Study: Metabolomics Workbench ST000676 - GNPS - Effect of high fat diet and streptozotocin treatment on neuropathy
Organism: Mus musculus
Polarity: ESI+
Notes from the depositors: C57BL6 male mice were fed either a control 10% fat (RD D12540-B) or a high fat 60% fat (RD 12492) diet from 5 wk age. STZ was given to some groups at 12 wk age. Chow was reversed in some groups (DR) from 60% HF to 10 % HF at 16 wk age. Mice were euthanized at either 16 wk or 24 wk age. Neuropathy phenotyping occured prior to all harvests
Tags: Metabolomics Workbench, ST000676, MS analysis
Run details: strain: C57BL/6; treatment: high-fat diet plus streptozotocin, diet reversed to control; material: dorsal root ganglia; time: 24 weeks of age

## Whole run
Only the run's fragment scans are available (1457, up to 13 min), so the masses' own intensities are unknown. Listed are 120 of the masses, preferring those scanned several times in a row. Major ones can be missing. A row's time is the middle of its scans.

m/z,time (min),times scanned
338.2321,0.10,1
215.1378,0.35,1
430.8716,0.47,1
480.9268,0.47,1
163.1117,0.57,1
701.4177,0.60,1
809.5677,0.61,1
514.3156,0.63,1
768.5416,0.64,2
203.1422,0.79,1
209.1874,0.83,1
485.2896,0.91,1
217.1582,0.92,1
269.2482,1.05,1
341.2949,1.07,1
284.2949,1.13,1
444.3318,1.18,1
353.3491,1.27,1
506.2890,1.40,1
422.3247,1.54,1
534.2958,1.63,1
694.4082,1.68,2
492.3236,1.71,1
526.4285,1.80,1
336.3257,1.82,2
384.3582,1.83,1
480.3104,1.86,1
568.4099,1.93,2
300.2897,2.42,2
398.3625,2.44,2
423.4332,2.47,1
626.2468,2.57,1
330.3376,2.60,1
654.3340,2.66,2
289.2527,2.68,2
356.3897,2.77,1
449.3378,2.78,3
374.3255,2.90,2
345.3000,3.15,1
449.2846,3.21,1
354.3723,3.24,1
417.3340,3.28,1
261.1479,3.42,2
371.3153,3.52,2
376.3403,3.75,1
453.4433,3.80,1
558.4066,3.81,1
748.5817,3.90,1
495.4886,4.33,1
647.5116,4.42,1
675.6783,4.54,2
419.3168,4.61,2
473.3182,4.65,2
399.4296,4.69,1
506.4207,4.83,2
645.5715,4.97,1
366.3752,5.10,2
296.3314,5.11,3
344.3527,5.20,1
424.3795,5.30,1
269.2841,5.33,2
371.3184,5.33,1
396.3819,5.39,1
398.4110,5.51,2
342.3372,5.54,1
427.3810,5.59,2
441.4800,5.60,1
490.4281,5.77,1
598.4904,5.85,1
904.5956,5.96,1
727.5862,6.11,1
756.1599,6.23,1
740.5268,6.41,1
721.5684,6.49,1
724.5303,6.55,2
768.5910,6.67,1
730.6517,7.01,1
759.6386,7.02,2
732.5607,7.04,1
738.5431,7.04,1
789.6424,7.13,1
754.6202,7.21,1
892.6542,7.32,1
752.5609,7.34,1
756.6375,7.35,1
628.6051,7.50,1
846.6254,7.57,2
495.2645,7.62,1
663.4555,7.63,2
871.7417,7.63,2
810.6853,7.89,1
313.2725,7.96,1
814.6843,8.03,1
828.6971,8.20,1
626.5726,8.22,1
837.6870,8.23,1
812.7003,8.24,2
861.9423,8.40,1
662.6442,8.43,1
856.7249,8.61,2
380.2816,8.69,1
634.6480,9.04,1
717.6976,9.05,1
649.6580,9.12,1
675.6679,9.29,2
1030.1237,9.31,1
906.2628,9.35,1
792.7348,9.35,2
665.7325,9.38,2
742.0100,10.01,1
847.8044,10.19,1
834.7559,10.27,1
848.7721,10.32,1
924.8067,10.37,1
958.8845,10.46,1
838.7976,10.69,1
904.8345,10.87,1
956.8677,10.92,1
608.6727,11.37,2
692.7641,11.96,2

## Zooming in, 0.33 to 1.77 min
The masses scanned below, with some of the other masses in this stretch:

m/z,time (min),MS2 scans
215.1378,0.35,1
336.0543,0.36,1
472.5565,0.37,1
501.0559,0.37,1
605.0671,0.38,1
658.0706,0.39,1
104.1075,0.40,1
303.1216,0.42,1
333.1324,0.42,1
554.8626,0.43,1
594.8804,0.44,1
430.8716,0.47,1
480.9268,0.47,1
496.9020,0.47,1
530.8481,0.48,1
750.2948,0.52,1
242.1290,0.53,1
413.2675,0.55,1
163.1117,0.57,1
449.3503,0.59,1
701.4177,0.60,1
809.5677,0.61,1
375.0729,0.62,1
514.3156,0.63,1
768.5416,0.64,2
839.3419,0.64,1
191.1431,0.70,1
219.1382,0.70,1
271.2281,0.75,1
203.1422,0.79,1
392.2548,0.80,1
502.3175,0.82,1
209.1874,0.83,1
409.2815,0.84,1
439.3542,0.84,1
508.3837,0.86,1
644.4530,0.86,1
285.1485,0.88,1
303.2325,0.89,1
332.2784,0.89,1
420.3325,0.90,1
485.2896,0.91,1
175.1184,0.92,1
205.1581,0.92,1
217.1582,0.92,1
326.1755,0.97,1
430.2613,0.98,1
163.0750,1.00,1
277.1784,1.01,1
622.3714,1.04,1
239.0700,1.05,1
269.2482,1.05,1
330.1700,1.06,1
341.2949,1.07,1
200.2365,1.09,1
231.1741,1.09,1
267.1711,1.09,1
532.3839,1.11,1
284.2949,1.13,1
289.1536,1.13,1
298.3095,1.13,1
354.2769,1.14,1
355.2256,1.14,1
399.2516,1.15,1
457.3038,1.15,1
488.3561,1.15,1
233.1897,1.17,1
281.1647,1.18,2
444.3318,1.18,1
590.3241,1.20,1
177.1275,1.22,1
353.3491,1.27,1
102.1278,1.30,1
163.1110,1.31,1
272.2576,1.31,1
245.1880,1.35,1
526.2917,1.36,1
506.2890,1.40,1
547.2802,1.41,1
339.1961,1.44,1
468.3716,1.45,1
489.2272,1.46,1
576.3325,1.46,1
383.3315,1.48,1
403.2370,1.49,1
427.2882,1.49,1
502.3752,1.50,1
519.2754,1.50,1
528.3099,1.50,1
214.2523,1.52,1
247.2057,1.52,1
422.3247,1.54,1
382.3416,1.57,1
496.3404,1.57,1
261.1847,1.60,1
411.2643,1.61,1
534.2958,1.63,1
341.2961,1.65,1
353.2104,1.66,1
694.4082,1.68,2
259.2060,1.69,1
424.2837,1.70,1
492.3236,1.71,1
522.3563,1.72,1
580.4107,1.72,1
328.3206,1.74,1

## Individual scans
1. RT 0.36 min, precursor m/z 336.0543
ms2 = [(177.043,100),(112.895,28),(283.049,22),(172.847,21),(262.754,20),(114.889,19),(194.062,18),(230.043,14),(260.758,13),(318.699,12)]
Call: Likely inorganic or metal-containing ion. This scan alone may not settle the call. (p = 0.77)

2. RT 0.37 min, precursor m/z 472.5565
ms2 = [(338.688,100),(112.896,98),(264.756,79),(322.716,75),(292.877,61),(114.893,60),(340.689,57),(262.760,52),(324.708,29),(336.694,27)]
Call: Likely inorganic or metal-containing ion. This scan alone may not settle the call. (p = 0.73)

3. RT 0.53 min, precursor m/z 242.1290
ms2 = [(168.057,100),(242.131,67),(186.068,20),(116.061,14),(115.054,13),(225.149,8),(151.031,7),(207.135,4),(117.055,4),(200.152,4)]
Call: Small ions: 115.054 C9H7+. Candidate ion formulas, none certain: C14H16N3O+, score 0.11. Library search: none.

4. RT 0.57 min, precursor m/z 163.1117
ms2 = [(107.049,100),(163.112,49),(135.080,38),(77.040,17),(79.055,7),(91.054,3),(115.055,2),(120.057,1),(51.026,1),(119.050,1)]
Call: Composition C11H15O+; not identified further. (p = 1.00).
Peaks:
m/z 163.112 C11H15O+ precursor
m/z 135.080 C9H11O+ (loss of C2H4)
m/z 107.049 C7H7O+ (loss of C4H8)

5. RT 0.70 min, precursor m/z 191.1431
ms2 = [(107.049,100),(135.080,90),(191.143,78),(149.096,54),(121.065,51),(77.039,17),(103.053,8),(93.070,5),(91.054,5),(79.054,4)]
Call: Composition C13H19O+; not identified further. (p = 1.00).
Peaks:
m/z 191.143 C13H19O+ precursor
m/z 149.096 C10H13O+ (loss of C3H6)
m/z 135.080 C9H11O+ (loss of C4H8)
m/z 121.065 C8H9O+ (loss of C5H10)
m/z 107.049 C7H7O+ (loss of C6H12)
m/z 103.053 C8H7+ (loss of C5H12O)
m/z 93.070 C7H9+ (loss of C6H10O)
m/z 91.054 C7H7+ (loss of C6H12O)
m/z 77.039 C6H5+ (loss of C7H14O)

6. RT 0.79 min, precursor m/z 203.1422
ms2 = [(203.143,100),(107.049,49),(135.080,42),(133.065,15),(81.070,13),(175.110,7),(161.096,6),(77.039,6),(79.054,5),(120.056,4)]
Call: Composition C14H19O+; not identified further. (p = 1.00).
Peaks:
m/z 203.143 C14H19O+ precursor
m/z 175.110 C12H15O+ (loss of C2H4)
m/z 161.096 C11H13O+ (loss of C3H6)
m/z 135.080 C9H11O+ (loss of C5H8)
m/z 133.065 C9H9O+ (loss of C5H10)
m/z 107.049 C7H7O+ (loss of C7H12)
m/z 81.070 C6H9+ (loss of C8H10O)
m/z 79.054 C6H7+ (loss of C8H12O)
m/z 77.039 C6H5+ (loss of C8H14O)

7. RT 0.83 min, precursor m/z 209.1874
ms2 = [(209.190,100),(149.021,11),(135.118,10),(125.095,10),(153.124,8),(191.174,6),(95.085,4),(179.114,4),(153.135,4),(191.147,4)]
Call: Neutral losses: C4H8 to 153.124. Small ions: 95.085 C7H11+. No confident formula. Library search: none.

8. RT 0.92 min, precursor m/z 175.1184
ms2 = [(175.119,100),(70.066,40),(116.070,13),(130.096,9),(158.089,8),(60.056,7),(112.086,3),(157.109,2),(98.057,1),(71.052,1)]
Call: [M+H]+ of Arginine (C6H14N4O2); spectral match. N=C(N)NCCCC(N)C(=O)O. Compound class: Organic acids and derivatives / Carboxylic acids and derivatives.
Peaks:
m/z 175.119 C6H15N4O2+ precursor
m/z 116.070 C5H10NO2+ from *CCCC(N)C(=O)O
m/z 112.086 C5H10N3+ (loss of CH5NO2)

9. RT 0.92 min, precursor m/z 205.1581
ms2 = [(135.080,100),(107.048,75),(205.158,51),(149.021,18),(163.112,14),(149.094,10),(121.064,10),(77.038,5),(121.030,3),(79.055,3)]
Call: Composition C14H21O+; not identified further. (p = 1.00).
Peaks:
m/z 205.158 C14H21O+ precursor
m/z 163.112 C11H15O+ (loss of C3H6)
m/z 135.080 C9H11O+ (loss of C5H10)
m/z 121.064 C8H9O+ (loss of C6H12)
m/z 107.048 C7H7O+ (loss of C7H14)
m/z 77.038 C6H5+ (loss of C8H16O)

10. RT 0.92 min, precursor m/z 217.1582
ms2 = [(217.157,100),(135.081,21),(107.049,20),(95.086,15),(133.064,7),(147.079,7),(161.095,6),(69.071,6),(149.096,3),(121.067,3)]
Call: Composition C15H21O+; not identified further. (p = 1.00).
Peaks:
m/z 217.157 C15H21O+ precursor
m/z 149.096 C10H13O+ (loss of C5H8)
m/z 135.081 C9H11O+ (loss of C6H10)
m/z 133.064 C9H9O+ (loss of C6H12)
m/z 107.049 C7H7O+ (loss of C8H14)
m/z 95.086 C7H11+ (loss of C8H10O)
m/z 69.071 C5H9+ (loss of C10H12O)

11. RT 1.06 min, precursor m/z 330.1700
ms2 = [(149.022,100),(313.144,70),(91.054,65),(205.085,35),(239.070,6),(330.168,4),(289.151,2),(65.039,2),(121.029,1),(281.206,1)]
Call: Benzyl butyl phthalate, CCCCOC(=O)c1ccccc1C(=O)OCc1ccccc1 or a close isomer (C19H20O4, [M+NH4]+). (p = 0.99). Class: Benzene and substituted derivatives.
Peaks:
m/z 330.168 C19H24NO4+ precursor
m/z 313.144 C19H21O4+ (loss of NH3)
m/z 205.085 C12H13O3+ (loss of C7H11NO)
m/z 149.022 C8H5O3+ (loss of C11H19NO)
m/z 91.054 C7H7+

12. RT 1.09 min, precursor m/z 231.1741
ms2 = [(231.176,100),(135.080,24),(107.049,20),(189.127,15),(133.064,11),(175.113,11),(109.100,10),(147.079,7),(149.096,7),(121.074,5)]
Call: Neutral losses: C3H6 to 189.127. Small ions: 149.096 C10H13O+. Candidate ion formulas, none certain: C16H23O+, score 0.46. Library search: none.

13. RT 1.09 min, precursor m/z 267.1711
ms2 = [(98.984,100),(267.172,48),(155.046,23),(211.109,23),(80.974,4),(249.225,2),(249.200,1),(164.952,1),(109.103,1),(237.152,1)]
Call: [M+H]+ of C12H27O4P: Tributyl phosphate, CCCCOP(=O)(OCCCC)OCCCC. (p = 0.92).
Ranked candidates for C12H27O4P [M+H]+:
Tributyl phosphate, CCCCOP(=O)(OCCCC)OCCCC (92%)
not listed (8%)
Peaks:
m/z 267.172 C12H28O4P+ precursor
m/z 211.109 C8H20O4P+ from *OP(=O)(OCCCC)OCCCC
m/z 155.046 C4H12O4P+ (loss of C8H16)
m/z 98.984 H4O4P+ (loss of C12H24)
m/z 80.974 H2O3P+ (loss of C12H26O)

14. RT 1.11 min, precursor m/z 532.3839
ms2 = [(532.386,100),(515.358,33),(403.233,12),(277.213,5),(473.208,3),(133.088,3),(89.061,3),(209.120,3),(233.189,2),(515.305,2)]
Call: [M+NH4]+ of C28H50O8, probably CC(C)(C)CC(C)(C)c1ccc(OCCOCCOCCOCCOCCOCCOCCO)cc1. (p = 0.72).
Ranked candidates for C28H50O8 [M+NH4]+:
CC(C)(C)CC(C)(C)c1ccc(OCCOCCOCCOCCOCCOCCOCCO)cc1 (72%)
CCCCCC(C)(C)c1ccc(OCCOCCOCCOCCOCCOCCOCCO)cc1 (3%)
not listed (25%)
Peaks:
m/z 532.386 C28H54NO8+ precursor
m/z 515.358 C28H51O8+ (loss of NH3)
m/z 403.233 C20H35O8+ from *c1ccc(OCCOCCOCCOCCOCCOCCOCCO)cc1
m/z 233.189 C16H25O+ from *CCOc1ccc(C(C)(C)CC(C)(C)C)cc1

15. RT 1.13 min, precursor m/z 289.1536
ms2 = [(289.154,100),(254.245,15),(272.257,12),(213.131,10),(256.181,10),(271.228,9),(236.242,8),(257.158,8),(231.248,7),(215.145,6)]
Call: Appears at about the same time as scan 13, and together they fit one molecule, C12H27O4P, as [M+H]+ there and [M+Na]+ here. That would make the ion C12H27NaO4P+.

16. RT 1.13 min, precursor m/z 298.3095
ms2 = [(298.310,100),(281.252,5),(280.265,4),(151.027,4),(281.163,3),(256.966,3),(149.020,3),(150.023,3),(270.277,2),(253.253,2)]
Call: Tentative composition C19H40NO+. This scan alone may not settle the call.

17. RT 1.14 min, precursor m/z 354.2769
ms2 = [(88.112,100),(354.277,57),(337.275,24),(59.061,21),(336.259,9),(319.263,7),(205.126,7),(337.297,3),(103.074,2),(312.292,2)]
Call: Small ions: 88.112 C5H14N+, 59.061 C2H7N2+. Candidate ion formulas, none certain: C19H36N3O3+, score 0.12. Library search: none.

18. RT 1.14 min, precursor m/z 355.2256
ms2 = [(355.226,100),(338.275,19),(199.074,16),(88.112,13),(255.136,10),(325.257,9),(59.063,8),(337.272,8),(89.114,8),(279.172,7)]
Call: Composition C16H36O6P+; not identified further. This scan alone may not settle the call.

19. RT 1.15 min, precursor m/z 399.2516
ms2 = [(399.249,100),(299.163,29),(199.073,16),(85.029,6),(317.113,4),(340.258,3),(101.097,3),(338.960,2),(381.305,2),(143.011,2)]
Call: [M+H]+ of C18H39O7P: Tri(butoxyethyl)phosphate, CCCCOCCOP(=O)(OCCOCCCC)OCCOCCCC. (p = 0.93). Class: Organic phosphoric acids and derivatives.
Ranked candidates for C18H39O7P [M+H]+:
Tri(butoxyethyl)phosphate, CCCCOCCOP(=O)(OCCOCCCC)OCCOCCCC (93%)
not listed (7%)
Peaks:
m/z 399.249 C18H40O7P+ precursor
m/z 299.163 C12H28O6P+ from *OP(=O)(OCCOCCCC)OCCOCCCC
m/z 199.073 C6H16O5P+
m/z 143.011 C2H8O5P+
m/z 85.029 C4H5O2+

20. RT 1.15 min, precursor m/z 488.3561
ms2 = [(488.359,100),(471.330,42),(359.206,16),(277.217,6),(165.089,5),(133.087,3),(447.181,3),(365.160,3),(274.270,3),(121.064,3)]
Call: Tentative composition C26H50NO7+. This scan alone may not settle the call. (p = 0.74).
Peaks:
m/z 488.359 C26H50NO7+ precursor
m/z 471.330 C26H47O7+ (loss of NH3)
m/z 359.206 C18H31O7+ (loss of C8H19N)
m/z 121.064 C8H9O+

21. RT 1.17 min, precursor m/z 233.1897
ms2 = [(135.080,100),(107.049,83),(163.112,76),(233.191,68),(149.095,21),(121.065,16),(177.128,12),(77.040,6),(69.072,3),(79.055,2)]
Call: Candidate ion formulas, none certain: C16H25O+, score 0.71. If C16H25O+: peaks explained: 177.128 C12H17O+, 163.112 C11H15O+, 149.095 C10H13O+, 135.080 C9H11O+, 121.065 C8H9O+, 107.049 C7H7O+. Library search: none.

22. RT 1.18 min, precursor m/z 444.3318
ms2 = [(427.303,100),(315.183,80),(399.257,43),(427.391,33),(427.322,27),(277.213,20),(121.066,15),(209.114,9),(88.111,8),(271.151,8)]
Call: Neutral losses: NH3 to 427.303. Small ions: 88.111 C5H14N+. No confident formula. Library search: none.

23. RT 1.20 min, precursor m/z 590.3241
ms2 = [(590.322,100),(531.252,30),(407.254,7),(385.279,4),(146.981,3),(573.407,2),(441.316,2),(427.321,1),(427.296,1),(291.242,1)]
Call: Tentative composition C30H50NNaO7P+.

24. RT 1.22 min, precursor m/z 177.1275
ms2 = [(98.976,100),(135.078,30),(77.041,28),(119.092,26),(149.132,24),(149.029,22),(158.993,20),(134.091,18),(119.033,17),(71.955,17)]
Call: Tentative composition C12H17O+. Possibly formed in the source. Some main peaks are unassigned, so the spectrum may be mixed.

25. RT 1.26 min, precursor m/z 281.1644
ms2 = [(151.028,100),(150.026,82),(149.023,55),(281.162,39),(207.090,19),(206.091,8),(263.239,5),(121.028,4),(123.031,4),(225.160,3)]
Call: Tentative composition C16H23O4+. What was isolated is the M+2 isotope of that ion.

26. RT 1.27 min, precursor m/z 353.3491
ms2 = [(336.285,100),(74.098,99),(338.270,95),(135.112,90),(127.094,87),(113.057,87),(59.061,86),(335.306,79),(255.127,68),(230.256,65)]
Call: Small ions: 135.112 C5H15N2O2+, 59.061 C2H7N2+. No confident formula. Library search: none.

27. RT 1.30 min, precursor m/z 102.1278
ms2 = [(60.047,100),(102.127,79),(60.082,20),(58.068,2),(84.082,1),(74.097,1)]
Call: Tentative composition C6H16N+.

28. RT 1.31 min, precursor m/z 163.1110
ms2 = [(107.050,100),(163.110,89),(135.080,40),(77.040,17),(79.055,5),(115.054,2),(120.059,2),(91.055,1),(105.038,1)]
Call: Composition C11H15O+; not identified further. (p = 1.00).
Peaks:
m/z 163.110 C11H15O+ precursor
m/z 135.080 C9H11O+ (loss of C2H4)
m/z 107.050 C7H7O+ (loss of C4H8)
m/z 79.055 C6H7+ (loss of C5H8O)

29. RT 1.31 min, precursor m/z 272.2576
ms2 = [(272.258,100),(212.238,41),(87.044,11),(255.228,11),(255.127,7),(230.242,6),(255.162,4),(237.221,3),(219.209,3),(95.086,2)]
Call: Tentative composition C16H34NO2+. This scan alone may not settle the call.

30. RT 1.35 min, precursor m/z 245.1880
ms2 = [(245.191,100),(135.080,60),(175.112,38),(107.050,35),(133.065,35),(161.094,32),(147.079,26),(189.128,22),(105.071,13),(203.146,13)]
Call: No confident formula. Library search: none.

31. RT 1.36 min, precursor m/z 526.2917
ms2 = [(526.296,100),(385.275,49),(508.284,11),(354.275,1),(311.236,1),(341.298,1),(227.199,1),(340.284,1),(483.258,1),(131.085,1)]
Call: Level 3: LPE 22:6 | C27H44NO7P | [M+H]+.
Peaks:
m/z 526.296 C27H45NO7P+ precursor
m/z 508.284 C27H43NO6P+ (loss of H2O)
m/z 385.275 C25H37O3+ (loss of C2H8NO4P)

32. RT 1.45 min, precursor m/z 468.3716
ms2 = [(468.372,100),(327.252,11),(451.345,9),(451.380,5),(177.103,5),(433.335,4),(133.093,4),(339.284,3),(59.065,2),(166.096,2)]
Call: Neutral losses: NH3 to 451.345, H2O + NH3 to 433.335. No confident formula. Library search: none.

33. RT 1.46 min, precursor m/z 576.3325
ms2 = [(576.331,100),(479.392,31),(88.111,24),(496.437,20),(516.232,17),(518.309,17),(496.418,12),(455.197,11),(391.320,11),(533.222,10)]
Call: Small ions: 88.111 C5H14N+. No confident formula. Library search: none.

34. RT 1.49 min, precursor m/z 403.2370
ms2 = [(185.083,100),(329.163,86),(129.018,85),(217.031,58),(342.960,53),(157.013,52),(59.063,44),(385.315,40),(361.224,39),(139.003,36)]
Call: [M+Na]+ of C24H32N2O2; probably COc1ccc(N2CCN(c3c(C)c(C)c4c(c3C)CC(C)(C)O4)CC2)cc1 or a near isomer. (p = 0.74).
Ranked candidates for C24H32N2O2 [M+Na]+:
COc1ccc(N2CCN(c3c(C)c(C)c4c(c3C)CC(C)(C)O4)CC2)cc1 (44%)
not listed (56%)
Peaks:
m/z 361.224 C22H30N2NaO+ (loss of C2H2O)
m/z 329.163 C20H22N2NaO+ (loss of C4H10O)
m/z 185.083 C12H11NO+•
m/z 157.013 C7H4NNaO2+•
m/z 129.018 C6H4NNaO+•

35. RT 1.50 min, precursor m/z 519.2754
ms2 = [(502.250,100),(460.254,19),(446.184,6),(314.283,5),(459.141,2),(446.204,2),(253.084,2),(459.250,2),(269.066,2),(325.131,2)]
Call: No confident formula. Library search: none.

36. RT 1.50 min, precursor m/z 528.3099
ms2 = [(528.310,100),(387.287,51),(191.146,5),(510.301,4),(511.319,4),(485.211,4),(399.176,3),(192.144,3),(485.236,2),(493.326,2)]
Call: lysophosphatidylethanolamine; LPE 22:5; C27H46NO7P; [M+H]+. The chain is known only by its carbons and double bonds.
Peaks:
m/z 528.310 C27H47NO7P+ precursor
m/z 387.287 C25H39O3+ (loss of C2H8NO4P)

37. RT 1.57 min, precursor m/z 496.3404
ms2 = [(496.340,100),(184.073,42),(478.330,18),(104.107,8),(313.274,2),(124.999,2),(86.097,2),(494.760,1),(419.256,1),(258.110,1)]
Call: lysophosphatidylcholine; LPC 16:0; C24H50NO7P; [M+H]+.
Peaks:
m/z 496.340 C24H51NO7P+ precursor
m/z 478.330 C24H49NO6P+ (loss of H2O)
m/z 313.274 C19H37O3+ (loss of C5H14NO4P)
m/z 184.073 C5H15NO4P+
m/z 124.999 C2H6O4P+
m/z 104.107 C5H14NO+

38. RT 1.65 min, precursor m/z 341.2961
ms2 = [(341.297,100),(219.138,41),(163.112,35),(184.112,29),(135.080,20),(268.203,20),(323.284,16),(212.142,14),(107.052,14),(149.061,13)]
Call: Neutral losses: H2O to 323.284. No confident formula. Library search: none.

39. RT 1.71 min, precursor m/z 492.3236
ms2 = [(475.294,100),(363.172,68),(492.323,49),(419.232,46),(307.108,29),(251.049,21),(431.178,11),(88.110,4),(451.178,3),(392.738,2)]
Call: Likely formula C28H43O4P ([M+NH4]+, ion C28H47NO4P+). (p = 0.94). Class: Organic phosphoric acids and derivatives.
Ranked candidates for C28H43O4P [M+NH4]+:
bis(2,4-ditert-butylphenyl) hydrogen phosphate, CC(C)(C)c1ccc(OP(=O)(O)Oc2ccc(C(C)(C)C)cc2C(C)(C)C)c(C(C)(C)C)c1 (42%)
not listed (58%)
Peaks:
m/z 492.323 C28H47NO4P+ precursor
m/z 475.294 C28H44O4P+ (loss of NH3)
m/z 419.232 C24H36O4P+ (loss of C4H11N)
m/z 363.172 C20H28O4P+ (loss of C8H19N)
m/z 307.108 C16H20O4P+ (loss of C12H27N)

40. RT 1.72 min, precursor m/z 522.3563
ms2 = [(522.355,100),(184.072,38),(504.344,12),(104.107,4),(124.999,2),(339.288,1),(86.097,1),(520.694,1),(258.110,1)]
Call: Lipid: LPC 18:1 (C26H52NO7P, [M+H]+).
Peaks:
m/z 522.355 C26H53NO7P+ precursor
m/z 504.344 C26H51NO6P+ (loss of H2O)
m/z 184.072 C5H15NO4P+
m/z 124.999 C2H6O4P+
m/z 104.107 C5H14NO+

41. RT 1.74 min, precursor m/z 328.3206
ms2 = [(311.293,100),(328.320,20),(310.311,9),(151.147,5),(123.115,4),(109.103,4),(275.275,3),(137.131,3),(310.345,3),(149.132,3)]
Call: Composition C20H42NO2+; not identified further. (p = 1.00).
Peaks:
m/z 328.320 C20H42NO2+ precursor
m/z 311.293 C20H39O2+ (loss of NH3)
m/z 310.311 C20H40NO+ (loss of H2O)
m/z 151.147 C11H19+

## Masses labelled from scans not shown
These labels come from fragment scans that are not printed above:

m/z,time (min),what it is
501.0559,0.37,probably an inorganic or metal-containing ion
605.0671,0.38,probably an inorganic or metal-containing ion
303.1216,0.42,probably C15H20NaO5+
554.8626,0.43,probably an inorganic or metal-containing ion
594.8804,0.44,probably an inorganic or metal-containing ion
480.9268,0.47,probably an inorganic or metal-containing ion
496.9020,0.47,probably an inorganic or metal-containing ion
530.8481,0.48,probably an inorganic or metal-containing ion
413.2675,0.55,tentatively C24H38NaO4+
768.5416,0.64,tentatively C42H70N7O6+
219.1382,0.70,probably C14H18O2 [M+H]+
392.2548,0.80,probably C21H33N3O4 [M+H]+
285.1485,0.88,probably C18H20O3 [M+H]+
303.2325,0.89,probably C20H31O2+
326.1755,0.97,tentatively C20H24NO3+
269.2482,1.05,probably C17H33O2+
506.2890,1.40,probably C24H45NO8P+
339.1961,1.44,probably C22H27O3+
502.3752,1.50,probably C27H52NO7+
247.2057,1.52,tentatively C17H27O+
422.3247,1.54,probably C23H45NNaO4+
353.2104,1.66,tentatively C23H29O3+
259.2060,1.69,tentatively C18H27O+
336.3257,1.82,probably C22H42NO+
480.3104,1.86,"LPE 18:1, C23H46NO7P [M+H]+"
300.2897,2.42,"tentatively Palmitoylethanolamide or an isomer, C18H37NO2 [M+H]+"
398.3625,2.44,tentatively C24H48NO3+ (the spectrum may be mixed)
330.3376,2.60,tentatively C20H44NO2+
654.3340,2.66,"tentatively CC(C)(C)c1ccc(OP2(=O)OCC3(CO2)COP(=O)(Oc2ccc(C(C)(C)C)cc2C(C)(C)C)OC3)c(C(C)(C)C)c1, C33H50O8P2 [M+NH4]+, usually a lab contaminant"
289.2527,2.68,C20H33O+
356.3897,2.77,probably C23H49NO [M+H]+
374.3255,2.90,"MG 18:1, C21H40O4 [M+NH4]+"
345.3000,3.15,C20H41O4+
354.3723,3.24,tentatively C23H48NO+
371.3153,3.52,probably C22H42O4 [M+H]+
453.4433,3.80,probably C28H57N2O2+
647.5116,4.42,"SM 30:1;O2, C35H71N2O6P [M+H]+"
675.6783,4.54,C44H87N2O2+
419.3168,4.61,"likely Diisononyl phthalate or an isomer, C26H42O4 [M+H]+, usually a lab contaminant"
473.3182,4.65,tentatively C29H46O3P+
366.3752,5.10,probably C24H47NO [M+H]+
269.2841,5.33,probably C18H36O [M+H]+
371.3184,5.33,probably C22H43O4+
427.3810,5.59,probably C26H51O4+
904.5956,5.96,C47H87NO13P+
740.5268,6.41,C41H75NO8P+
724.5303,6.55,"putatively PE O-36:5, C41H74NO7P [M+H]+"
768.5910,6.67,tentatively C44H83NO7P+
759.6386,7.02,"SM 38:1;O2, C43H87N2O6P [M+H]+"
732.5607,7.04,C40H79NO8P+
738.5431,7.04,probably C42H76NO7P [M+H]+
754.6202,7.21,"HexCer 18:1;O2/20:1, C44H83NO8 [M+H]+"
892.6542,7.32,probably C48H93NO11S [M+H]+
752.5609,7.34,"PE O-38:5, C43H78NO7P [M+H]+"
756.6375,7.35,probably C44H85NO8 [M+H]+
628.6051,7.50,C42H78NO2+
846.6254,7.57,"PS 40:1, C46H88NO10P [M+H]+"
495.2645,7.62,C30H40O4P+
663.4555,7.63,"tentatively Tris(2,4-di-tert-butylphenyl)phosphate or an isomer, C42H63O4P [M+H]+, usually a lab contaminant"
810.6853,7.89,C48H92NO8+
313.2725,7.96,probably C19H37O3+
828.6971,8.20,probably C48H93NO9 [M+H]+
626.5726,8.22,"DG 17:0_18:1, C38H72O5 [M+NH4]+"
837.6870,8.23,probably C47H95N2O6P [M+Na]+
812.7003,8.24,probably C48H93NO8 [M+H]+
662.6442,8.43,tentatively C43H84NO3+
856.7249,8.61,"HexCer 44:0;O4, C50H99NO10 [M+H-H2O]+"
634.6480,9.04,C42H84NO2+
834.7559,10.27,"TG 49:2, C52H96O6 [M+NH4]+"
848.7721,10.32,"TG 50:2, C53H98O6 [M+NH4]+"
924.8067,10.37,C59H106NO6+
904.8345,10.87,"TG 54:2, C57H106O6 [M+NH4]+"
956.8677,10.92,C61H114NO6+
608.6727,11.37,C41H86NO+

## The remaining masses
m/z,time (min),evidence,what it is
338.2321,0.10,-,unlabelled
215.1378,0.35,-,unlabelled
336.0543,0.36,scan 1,probably an inorganic or metal-containing ion
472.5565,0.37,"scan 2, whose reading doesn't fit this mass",unlabelled
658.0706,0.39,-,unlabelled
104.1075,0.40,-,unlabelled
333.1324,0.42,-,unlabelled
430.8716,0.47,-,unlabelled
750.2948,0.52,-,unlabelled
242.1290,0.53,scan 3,unlabelled
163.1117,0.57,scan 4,C11H15O+
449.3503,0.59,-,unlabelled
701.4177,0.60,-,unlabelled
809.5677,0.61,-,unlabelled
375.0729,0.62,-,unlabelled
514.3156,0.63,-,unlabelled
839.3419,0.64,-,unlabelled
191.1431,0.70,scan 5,C13H19O+
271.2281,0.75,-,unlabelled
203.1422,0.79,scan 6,C14H19O+
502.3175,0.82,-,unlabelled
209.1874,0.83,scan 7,unlabelled
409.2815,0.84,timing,probably [M+NH4]+ of the molecule that gives 392.2548 (C21H33N3O4)
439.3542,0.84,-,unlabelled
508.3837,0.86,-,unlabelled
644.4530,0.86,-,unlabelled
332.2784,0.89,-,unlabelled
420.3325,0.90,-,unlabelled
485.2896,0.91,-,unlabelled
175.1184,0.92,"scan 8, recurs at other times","putatively Arginine, C6H14N4O2 [M+H]+ (perhaps background, or a peak's tail)"
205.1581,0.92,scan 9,C14H21O+
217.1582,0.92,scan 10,C15H21O+
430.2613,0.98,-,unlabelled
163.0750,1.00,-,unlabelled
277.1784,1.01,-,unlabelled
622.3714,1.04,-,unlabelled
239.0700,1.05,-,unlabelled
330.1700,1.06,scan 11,"Benzyl butyl phthalate or an isomer, C19H20O4 [M+NH4]+, usually a lab contaminant"
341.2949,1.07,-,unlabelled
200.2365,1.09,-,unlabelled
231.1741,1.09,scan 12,unlabelled
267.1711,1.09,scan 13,"Tributyl phosphate, C12H27O4P [M+H]+, usually a lab contaminant"
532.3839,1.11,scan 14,"likely CC(C)(C)CC(C)(C)c1ccc(OCCOCCOCCOCCOCCOCCOCCO)cc1, C28H50O8 [M+NH4]+, usually a lab contaminant"
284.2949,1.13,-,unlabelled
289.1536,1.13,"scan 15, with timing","probably [M+Na]+ of the molecule that gives 267.1711 (Tributyl phosphate), usually a lab contaminant"
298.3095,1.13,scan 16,tentatively C19H40NO+
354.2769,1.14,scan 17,unlabelled
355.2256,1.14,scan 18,probably C16H36O6P+
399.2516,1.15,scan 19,"Tri(butoxyethyl)phosphate, C18H39O7P [M+H]+, usually a lab contaminant"
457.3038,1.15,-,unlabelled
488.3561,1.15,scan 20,tentatively C26H50NO7+
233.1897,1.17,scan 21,unlabelled
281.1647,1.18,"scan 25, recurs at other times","perhaps an isotope peak of C16H23O4+ (perhaps background, or a peak's tail)"
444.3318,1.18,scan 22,unlabelled
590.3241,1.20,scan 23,tentatively C30H50NNaO7P+
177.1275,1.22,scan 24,tentatively C12H17O+ (the spectrum may be mixed)
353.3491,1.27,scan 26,unlabelled
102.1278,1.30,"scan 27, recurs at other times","tentatively C6H16N+ (perhaps background, or a peak's tail)"
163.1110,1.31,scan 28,C11H15O+
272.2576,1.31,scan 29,tentatively C16H34NO2+
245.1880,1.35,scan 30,unlabelled
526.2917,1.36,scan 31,"LPE 22:6, C27H44NO7P [M+H]+"
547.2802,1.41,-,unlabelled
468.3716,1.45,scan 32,unlabelled
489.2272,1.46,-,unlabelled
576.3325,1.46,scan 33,unlabelled
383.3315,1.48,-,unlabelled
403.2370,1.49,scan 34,"likely COc1ccc(N2CCN(c3c(C)c(C)c4c(c3C)CC(C)(C)O4)CC2)cc1 or an isomer, C24H32N2O2 [M+Na]+"
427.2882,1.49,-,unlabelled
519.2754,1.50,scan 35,unlabelled
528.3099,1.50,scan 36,"LPE 22:5, C27H46NO7P [M+H]+"
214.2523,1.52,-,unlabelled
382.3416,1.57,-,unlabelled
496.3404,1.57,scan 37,"LPC 16:0, C24H50NO7P [M+H]+"
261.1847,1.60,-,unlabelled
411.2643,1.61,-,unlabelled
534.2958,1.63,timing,probably [M+K]+ of the molecule that gives 496.3404 (LPC 16:0)
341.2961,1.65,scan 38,unlabelled
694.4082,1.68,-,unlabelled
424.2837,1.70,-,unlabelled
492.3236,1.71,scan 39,probably C28H43O4P [M+NH4]+
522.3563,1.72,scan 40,"LPC 18:1, C26H52NO7P [M+H]+"
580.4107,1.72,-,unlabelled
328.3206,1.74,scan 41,C20H42NO2+
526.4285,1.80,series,"likely an ethoxylated polymer, one of a series 44.026 Da apart in neutral mass"
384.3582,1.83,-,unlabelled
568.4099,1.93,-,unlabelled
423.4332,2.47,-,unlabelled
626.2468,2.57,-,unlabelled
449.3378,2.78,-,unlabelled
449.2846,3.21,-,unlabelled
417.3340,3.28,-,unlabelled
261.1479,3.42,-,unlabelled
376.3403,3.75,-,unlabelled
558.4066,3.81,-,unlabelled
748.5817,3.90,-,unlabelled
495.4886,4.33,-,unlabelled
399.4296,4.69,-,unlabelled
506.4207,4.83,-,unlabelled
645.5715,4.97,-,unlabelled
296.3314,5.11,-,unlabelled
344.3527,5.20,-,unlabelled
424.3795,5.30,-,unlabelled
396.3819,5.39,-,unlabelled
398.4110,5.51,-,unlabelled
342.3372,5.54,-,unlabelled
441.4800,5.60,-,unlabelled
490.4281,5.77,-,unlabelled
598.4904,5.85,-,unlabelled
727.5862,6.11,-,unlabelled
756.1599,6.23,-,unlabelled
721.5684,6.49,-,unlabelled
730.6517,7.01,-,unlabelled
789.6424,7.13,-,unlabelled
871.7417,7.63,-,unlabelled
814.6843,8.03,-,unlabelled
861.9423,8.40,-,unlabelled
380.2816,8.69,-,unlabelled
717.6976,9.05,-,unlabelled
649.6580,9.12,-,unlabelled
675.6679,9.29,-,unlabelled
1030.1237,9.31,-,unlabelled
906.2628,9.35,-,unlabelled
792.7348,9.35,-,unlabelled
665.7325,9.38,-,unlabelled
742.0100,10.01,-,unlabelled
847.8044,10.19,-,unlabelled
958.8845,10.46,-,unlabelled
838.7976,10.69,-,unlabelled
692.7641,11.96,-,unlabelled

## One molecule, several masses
- At 0.80 min, 2 masses probably come from one molecule, C21H33N3O4: 392.2548 [M+H]+ and 409.2815 [M+NH4]+.
- At 1.09 min, 2 masses probably come from one molecule, Tributyl phosphate (C12H27O4P), usually a lab contaminant: 267.1711 [M+H]+ and 289.1536 [M+Na]+.
- At 1.57 min, 2 masses probably come from one molecule, LPC 16:0 (C24H50NO7P): 496.3404 [M+H]+ and 534.2958 [M+K]+.